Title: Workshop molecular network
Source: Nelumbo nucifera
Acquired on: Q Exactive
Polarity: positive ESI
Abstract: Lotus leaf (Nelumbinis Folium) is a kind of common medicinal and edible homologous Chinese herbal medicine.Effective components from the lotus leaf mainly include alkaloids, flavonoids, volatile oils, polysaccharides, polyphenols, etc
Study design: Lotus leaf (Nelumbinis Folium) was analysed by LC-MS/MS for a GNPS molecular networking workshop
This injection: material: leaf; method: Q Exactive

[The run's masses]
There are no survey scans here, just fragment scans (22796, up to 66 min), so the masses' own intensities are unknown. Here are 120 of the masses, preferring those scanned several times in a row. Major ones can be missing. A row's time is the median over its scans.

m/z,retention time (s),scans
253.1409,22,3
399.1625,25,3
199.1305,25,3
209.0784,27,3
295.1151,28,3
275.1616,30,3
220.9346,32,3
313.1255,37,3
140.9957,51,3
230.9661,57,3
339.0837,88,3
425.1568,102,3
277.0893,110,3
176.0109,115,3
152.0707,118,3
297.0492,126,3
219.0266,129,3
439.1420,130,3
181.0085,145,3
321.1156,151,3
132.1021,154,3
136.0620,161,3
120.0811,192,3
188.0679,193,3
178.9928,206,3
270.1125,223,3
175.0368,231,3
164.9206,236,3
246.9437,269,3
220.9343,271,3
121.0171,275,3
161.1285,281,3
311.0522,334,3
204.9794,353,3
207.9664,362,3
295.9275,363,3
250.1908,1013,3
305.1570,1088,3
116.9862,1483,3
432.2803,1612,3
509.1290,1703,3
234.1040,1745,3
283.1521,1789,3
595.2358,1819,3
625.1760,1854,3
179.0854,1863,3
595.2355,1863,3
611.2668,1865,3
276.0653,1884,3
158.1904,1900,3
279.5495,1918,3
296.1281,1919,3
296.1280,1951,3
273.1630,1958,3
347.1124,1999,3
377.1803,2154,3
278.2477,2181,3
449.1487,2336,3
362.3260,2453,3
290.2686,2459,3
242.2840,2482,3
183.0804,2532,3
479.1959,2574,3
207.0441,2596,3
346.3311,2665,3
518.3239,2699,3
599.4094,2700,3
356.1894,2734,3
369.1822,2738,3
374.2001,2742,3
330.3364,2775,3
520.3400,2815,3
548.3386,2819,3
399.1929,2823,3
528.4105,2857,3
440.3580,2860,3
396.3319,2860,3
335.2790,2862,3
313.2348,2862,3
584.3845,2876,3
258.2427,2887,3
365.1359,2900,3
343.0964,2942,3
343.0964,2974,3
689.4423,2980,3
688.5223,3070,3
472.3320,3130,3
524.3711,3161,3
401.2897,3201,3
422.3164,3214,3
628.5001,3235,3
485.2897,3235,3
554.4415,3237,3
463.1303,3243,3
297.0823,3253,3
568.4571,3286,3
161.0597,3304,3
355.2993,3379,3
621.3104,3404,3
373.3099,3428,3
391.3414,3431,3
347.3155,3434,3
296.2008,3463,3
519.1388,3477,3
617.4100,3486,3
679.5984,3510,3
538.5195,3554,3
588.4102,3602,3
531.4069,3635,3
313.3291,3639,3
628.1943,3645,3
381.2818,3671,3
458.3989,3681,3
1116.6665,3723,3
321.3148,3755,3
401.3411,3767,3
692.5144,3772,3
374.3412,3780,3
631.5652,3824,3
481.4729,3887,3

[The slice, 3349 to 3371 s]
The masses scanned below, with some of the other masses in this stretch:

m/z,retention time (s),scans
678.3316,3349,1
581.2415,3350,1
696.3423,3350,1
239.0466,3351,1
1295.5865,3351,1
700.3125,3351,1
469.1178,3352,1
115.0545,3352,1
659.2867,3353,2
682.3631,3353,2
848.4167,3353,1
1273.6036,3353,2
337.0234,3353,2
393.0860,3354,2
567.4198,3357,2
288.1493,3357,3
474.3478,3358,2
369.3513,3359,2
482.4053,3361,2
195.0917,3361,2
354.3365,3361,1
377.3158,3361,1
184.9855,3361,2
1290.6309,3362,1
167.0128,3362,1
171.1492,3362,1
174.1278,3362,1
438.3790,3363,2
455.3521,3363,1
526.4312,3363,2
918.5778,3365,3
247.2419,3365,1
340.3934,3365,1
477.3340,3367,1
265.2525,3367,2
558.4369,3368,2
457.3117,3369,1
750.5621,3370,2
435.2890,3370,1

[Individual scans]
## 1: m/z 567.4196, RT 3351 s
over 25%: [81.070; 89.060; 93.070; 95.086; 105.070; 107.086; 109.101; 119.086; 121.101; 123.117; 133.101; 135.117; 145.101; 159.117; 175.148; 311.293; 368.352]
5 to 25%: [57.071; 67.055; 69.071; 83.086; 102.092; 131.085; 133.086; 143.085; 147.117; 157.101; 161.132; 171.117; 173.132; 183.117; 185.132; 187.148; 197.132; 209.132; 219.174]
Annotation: C40H55O2+; most likely C40H54O2 as [M+H]+. No structure assigned. (p = 0.84). Likely class: Prenol lipids.
Peaks: 57.071 = C4H9+; 67.055 = C5H7+; 69.071 = C5H9+; 81.070 = C6H9+; 83.086 = C6H11+; 93.070 = C7H9+; 95.086 = C7H11+; 105.070 = C8H9+; 107.086 = C8H11+; 109.101 = C8H13+; 119.086 = C9H11+; 121.101 = C9H13+; 123.117 = C9H15+; 131.085 = C10H11+; 133.101 = C10H13+; 135.117 = C10H15+; 143.085 = C11H11+; 145.101 = C11H13+; 147.117 = C11H15+; 157.101 = C12H13+; 159.117 = C12H15+; 161.132 = C12H17+; 171.117 = C13H15+; 173.132 = C13H17+; 175.148 = C13H19+; 183.117 = C14H15+; 185.132 = C14H17+; 187.148 = C14H19+; 197.132 = C15H17+; 209.132 = C16H17+; 219.174 = C15H23O+

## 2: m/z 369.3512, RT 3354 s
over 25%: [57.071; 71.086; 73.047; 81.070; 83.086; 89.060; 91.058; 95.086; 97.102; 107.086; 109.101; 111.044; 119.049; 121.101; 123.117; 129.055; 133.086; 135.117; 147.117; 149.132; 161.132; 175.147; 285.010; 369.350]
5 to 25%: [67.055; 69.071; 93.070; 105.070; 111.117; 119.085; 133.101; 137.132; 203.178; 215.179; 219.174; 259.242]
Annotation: Tentatively 5-beta-cholestan-3-beta,6-beta-diol, CC(C)CCCC(C)C1CCC2C3CC(O)C4CC(O)CCC4(C)C3CCC12C or a related isomer (C27H48O2, [M+H-2H2O]+). (p = 0.65). Likely class: Steroids and steroid derivatives.
Peaks: 57.071 = C4H9+; 67.055 = C5H7+; 69.071 = C5H9+; 71.086 = C5H11+; 81.070 = C6H9+; 83.086 = C6H11+; 93.070 = C7H9+; 95.086 = C7H11+; 97.102 = C7H13+; 105.070 = C8H9+; 107.086 = C8H11+; 109.101 = C8H13+; 111.117 = C8H15+; 119.085 = C9H11+; 121.101 = C9H13+; 123.117 = C9H15+; 133.101 = C10H13+; 135.117 = C10H15+; 137.132 = C10H17+; 147.117 = C11H15+; 149.132 = C11H17+; 161.132 = C12H17+; 175.147 = C13H19+; 215.179 = C16H23+; 259.242 = C19H31+; 369.350 = C27H45+ (precursor)

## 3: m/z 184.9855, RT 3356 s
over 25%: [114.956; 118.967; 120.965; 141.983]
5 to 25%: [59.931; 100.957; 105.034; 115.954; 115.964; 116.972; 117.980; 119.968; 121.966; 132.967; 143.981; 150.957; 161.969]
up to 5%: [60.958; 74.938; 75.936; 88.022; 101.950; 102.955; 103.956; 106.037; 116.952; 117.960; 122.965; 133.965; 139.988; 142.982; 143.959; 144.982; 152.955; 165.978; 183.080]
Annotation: Reads as inorganic or metal-containing ion. (p = 0.80)

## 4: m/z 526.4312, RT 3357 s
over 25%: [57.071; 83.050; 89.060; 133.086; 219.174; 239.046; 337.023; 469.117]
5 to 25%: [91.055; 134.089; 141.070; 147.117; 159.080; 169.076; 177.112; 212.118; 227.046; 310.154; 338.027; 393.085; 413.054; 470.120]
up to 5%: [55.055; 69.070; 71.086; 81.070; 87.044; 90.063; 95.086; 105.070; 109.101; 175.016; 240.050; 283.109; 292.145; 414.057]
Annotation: Tentative composition C27H60NO8+. This spectrum alone may not be enough to confirm it. (p = 0.52).
Chance of each structure for C27H56O8 [M+NH4]+: CCCCCCCCCCCCCOCCOCCOCCOCCOCCOCCOCCO 0.08; CC(C)CCCCCCCCCCOCCOCCOCCOCCOCCOCCOCCO 0.06; other 0.86
Peaks: 55.055 = C4H7+; 57.071 = C4H9+; 69.070 = C5H9+; 71.086 = C5H11+; 83.050 = C5H7O+; 87.044 = C4H7O2+; 91.055 = C7H7+; 109.101 = C8H13+; 141.070 = C11H9+; 147.117 = C11H15+; 159.080 = C11H11O+; 219.174 = C15H23O+

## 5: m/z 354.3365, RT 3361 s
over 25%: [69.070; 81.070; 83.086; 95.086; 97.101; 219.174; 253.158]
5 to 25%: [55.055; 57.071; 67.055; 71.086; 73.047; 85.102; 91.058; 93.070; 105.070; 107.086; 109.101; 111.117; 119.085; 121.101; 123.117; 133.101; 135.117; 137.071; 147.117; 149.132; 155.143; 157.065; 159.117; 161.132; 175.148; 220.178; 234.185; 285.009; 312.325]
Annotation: C22H44NO2+; most likely C22H40O2 as [M+NH4]+. No structure assigned. (p = 0.78).
Peaks: 55.055 = C4H7+; 57.071 = C4H9+; 67.055 = C5H7+; 69.070 = C5H9+; 71.086 = C5H11+; 81.070 = C6H9+; 83.086 = C6H11+; 85.102 = C6H13+; 93.070 = C7H9+; 95.086 = C7H11+; 97.101 = C7H13+; 105.070 = C8H9+; 107.086 = C8H11+; 109.101 = C8H13+; 111.117 = C8H15+; 119.085 = C9H11+; 121.101 = C9H13+; 123.117 = C9H15+; 133.101 = C10H13+; 135.117 = C10H15+; 147.117 = C11H15+; 149.132 = C11H17+; 155.143 = C10H19O+; 159.117 = C12H15+; 161.132 = C12H17+; 175.148 = C13H19+

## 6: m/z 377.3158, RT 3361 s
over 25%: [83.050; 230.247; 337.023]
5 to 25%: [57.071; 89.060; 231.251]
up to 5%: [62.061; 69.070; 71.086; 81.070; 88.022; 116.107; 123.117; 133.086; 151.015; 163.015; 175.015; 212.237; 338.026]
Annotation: Tentative composition C23H41N2O2+. (p = 0.60).
Peaks: 57.071 = C4H9+; 83.050 = C5H7O+; 212.237 = C14H30N+; 230.247 = C14H32NO+

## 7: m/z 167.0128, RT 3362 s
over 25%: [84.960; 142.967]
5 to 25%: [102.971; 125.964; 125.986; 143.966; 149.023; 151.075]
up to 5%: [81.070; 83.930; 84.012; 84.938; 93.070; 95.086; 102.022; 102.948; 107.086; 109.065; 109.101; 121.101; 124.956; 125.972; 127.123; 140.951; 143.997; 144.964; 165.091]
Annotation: Reads as inorganic or metal-containing ion. (p = 0.80)

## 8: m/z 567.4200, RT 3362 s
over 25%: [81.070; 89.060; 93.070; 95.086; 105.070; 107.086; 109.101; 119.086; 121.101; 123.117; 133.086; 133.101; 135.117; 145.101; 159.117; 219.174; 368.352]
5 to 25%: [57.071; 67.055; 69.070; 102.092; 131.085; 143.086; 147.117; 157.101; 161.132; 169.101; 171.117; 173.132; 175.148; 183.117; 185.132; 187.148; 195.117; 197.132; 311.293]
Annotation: C40H55O2+; most likely C40H54O2 as [M+H]+. No structure assigned. (p = 0.84). Likely class: Prenol lipids.
Peaks: 57.071 = C4H9+; 67.055 = C5H7+; 69.070 = C5H9+; 81.070 = C6H9+; 93.070 = C7H9+; 95.086 = C7H11+; 105.070 = C8H9+; 107.086 = C8H11+; 109.101 = C8H13+; 119.086 = C9H11+; 121.101 = C9H13+; 123.117 = C9H15+; 131.085 = C10H11+; 133.101 = C10H13+; 135.117 = C10H15+; 143.086 = C11H11+; 145.101 = C11H13+; 147.117 = C11H15+; 157.101 = C12H13+; 159.117 = C12H15+; 161.132 = C12H17+; 169.101 = C13H13+; 171.117 = C13H15+; 173.132 = C13H17+; 175.148 = C13H19+; 183.117 = C14H15+; 185.132 = C14H17+; 187.148 = C14H19+; 195.117 = C15H15+; 197.132 = C15H17+; 219.174 = C15H23O+

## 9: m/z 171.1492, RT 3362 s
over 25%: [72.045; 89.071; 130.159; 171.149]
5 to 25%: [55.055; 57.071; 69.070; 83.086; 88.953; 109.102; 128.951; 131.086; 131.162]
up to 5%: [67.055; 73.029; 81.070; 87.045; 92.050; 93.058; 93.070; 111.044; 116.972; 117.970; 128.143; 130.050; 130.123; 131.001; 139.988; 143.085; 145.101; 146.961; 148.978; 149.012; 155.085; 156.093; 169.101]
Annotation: [M+H]+ of C9H18N2O; best candidate, uncertain: 3-Cyclohexyl-1,1-dimethylurea, CN(C)C(=O)NC1CCCCC1. (p = 0.51).
Chance of each structure for C9H18N2O [M+H]+: 3-Cyclohexyl-1,1-dimethylurea, CN(C)C(=O)NC1CCCCC1 0.51; other 0.49
Peaks: 55.055 = C4H7+; 57.071 = C4H9+; 69.070 = C5H9+; 72.045 = C3H6NO+ (loss of C6H13N); 83.086 = C6H11+ (loss of C3H8N2O); 89.071 = C3H9N2O+ (loss of C6H10); 92.050 = C6H6N+; 109.102 = C8H13+ (loss of CH6N2O); 128.143 = C8H18N+ (loss of HNCO); 130.123 = C7H16NO+ (loss of C2H3N); 171.149 = C9H19N2O+ (precursor)

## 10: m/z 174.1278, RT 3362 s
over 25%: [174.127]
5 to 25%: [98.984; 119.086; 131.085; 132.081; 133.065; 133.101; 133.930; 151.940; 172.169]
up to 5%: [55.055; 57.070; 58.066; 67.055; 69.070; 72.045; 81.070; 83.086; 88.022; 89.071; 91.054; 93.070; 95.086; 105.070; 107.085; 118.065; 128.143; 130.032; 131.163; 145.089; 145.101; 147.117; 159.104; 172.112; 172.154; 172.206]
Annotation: Ion formula C12H16N+; adduct and structure open. (p = 0.99).
Peaks: 55.055 = C4H7+; 57.070 = C4H9+; 58.066 = C3H8N+; 67.055 = C5H7+; 69.070 = C5H9+; 81.070 = C6H9+ (loss of C6H7N); 83.086 = C6H11+ (loss of C6H5N); 91.054 = C7H7+ (loss of C5H9N); 93.070 = C7H9+ (loss of C5H7N); 95.086 = C7H11+ (loss of C5H5N); 105.070 = C8H9+ (loss of C4H7N); 107.085 = C8H11+ (loss of C4H5N); 118.065 = C8H8N+ (loss of C4H8); 119.086 = C9H11+ (loss of C3H5N); 131.085 = C10H11+ (loss of C2H5N); 132.081 = C9H10N+ (loss of C3H6); 133.101 = C10H13+ (loss of C2H3N); 145.089 = C10H11N+•; 145.101 = C11H13+ (loss of CH3N); 147.117 = C11H15+ (loss of HCN); 159.104 = C11H13N+•; 174.127 = C12H16N+ (precursor)

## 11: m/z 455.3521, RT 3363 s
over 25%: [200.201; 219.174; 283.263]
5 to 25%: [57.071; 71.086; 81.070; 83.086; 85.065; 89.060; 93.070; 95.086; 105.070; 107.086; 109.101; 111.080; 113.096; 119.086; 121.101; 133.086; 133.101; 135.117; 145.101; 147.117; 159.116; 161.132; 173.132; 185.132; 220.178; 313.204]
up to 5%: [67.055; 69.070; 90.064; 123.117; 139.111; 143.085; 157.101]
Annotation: Ion formula C30H47O3+; adduct and structure open. (p = 0.99).
Peaks: 57.071 = C4H9+; 67.055 = C5H7+; 69.070 = C5H9+; 71.086 = C5H11+; 81.070 = C6H9+; 83.086 = C6H11+; 85.065 = C5H9O+; 93.070 = C7H9+; 95.086 = C7H11+; 105.070 = C8H9+; 107.086 = C8H11+; 109.101 = C8H13+; 111.080 = C7H11O+; 113.096 = C7H13O+; 119.086 = C9H11+; 121.101 = C9H13+; 123.117 = C9H15+; 133.101 = C10H13+; 135.117 = C10H15+; 139.111 = C9H15O+; 143.085 = C11H11+; 145.101 = C11H13+; 147.117 = C11H15+; 157.101 = C12H13+; 159.116 = C12H15+; 161.132 = C12H17+; 173.132 = C13H17+; 185.132 = C14H17+; 219.174 = C15H23O+; 283.263 = C18H35O2+

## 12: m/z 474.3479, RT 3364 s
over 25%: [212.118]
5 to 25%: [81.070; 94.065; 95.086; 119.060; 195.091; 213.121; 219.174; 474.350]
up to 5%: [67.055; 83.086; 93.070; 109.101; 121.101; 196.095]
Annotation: By mass alone: 119.060 C7H7N2+, 95.086 C7H11+, 94.065 C6H8N+, 81.070 C6H9+. Candidate ion formulas, none certain: C31H44N3O+ 0.21. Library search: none.

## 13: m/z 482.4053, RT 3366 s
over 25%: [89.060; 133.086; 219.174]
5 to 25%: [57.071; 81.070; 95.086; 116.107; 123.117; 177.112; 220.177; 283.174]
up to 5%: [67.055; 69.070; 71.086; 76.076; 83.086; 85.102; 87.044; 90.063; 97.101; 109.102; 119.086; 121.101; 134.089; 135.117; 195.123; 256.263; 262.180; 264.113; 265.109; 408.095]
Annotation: Ion formula C25H56NO7+; adduct and structure open. (p = 0.91). Likely class: Organooxygen compounds. A better scan would help confirm this.
Peaks: 57.071 = C4H9+; 71.086 = C5H11+; 81.070 = C6H9+; 95.086 = C7H11+; 109.102 = C8H13+; 123.117 = C9H15+; 219.174 = C15H23O+; 256.263 = C16H34NO+

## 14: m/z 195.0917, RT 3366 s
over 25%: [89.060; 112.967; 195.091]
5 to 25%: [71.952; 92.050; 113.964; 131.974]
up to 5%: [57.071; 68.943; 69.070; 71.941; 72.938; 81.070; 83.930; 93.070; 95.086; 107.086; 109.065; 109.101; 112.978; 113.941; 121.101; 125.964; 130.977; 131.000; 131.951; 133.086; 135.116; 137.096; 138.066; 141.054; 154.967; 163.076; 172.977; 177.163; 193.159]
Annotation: Tentative composition C13H11N2+. May be an in-source fragment.

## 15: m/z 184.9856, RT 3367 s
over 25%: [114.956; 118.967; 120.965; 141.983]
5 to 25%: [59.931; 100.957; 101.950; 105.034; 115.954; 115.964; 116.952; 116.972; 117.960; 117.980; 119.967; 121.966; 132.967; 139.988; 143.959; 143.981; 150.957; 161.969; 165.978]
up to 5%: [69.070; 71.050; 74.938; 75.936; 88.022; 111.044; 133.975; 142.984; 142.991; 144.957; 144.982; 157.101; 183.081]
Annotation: Reads as inorganic or metal-containing ion. (p = 0.80)

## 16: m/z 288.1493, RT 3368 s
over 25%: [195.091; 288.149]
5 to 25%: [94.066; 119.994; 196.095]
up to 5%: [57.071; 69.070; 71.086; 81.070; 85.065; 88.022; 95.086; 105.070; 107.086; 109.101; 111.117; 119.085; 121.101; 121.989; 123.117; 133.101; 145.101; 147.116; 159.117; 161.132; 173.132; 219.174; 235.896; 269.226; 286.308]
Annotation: Tentatively Triphenylguanidine, c1ccc(N=C(Nc2ccccc2)Nc2ccccc2)cc1 or a related isomer (C19H17N3, [M+H]+). (p = 0.55). Likely class: Benzene and substituted derivatives.
Chance of each structure for C19H17N3 [M+H]+: Triphenylguanidine, c1ccc(N=C(Nc2ccccc2)Nc2ccccc2)cc1 0.45; C.I. Basic Red 9, N=C1C=CC(=C(c2ccc(N)cc2)c2ccc(N)cc2)C=C1 0.03; other 0.52
Peaks: 57.071 = C4H9+; 69.070 = C5H9+; 94.066 = C6H8N+; 145.101 = C11H13+; 195.091 = C13H11N2+ (loss of C6H7N); 288.149 = C19H18N3+ (precursor)

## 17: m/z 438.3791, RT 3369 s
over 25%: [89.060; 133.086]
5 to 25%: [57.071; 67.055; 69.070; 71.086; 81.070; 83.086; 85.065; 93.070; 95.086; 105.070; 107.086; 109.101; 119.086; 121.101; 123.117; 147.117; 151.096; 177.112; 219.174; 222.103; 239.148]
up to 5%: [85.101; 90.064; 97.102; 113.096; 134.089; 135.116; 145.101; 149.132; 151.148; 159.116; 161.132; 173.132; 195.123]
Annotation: By mass alone: 151.096 C6H15O4+, 147.117 C11H15+, 133.086 C6H13O3+, 123.117 C9H15+, 121.101 C9H13+, 119.086 C9H11+, 109.101 C8H13+, 107.086 C8H11+, 105.070 C8H9+, 95.086 C7H11+, 93.070 C7H9+, 89.060 C4H9O2+, 85.065 C5H9O+, 83.086 C6H11+, 81.070 C6H9+, 69.070 C5H9+. No confident formula. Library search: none.

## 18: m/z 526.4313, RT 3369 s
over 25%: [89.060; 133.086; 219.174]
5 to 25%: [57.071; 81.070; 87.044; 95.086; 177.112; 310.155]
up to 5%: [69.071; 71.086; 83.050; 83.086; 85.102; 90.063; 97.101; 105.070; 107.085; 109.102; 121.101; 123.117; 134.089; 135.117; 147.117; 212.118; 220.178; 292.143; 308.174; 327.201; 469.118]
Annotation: Tentative composition C27H60NO8+. (p = 0.69).
Chance of each structure for C27H56O8 [M+NH4]+: CCCCCCCCCCCCCOCCOCCOCCOCCOCCOCCOCCO 0.44; CC(C)CCCCCCCCCCOCCOCCOCCOCCOCCOCCOCCO 0.03; other 0.53
Peaks: 57.071 = C4H9+; 69.071 = C5H9+; 71.086 = C5H11+; 81.070 = C6H9+; 83.086 = C6H11+; 87.044 = C4H7O2+; 95.086 = C7H11+; 109.102 = C8H13+; 219.174 = C15H23O+

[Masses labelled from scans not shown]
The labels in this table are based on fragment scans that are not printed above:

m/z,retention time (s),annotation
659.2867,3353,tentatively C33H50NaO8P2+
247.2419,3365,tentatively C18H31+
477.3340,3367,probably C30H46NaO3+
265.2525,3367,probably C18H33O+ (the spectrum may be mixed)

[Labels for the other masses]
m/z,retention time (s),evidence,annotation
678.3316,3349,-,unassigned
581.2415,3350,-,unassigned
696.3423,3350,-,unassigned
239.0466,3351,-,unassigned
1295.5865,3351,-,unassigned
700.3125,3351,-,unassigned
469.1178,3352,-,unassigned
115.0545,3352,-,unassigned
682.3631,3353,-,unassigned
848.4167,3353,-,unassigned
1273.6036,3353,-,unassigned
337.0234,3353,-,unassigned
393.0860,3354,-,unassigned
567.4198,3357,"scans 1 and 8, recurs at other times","probably C40H54O2 [M+H]+ (perhaps background, or a peak's tail)"
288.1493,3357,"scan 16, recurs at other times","tentatively Triphenylguanidine or an isomer, C19H17N3 [M+H]+, usually a lab contaminant (perhaps background, or a peak's tail)"
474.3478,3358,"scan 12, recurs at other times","unassigned (perhaps background, or a peak's tail)"
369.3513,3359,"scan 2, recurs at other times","tentatively 5-beta-cholestan-3-beta,6-beta-diol or an isomer, C27H48O2 [M+H-2H2O]+ (perhaps background, or a peak's tail)"
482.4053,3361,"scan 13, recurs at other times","probably C25H56NO7+ (perhaps background, or a peak's tail)"
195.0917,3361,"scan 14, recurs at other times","tentatively C13H11N2+ (perhaps background, or a peak's tail)"
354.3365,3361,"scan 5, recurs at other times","probably C22H40O2 [M+NH4]+ (perhaps background, or a peak's tail)"
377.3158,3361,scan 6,tentatively C23H41N2O2+
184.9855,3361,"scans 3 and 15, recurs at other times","probably an inorganic or metal-containing ion (perhaps background, or a peak's tail)"
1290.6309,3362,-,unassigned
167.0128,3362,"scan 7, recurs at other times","probably an inorganic or metal-containing ion (perhaps background, or a peak's tail)"
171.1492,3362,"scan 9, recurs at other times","tentatively 3-Cyclohexyl-1,1-dimethylurea, C9H18N2O [M+H]+ (perhaps background, or a peak's tail)"
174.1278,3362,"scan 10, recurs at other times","C12H16N+ (perhaps background, or a peak's tail)"
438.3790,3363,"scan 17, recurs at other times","unassigned (perhaps background, or a peak's tail)"
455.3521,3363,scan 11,C30H47O3+
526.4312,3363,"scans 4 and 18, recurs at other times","tentatively C27H60NO8+ (perhaps background, or a peak's tail)"
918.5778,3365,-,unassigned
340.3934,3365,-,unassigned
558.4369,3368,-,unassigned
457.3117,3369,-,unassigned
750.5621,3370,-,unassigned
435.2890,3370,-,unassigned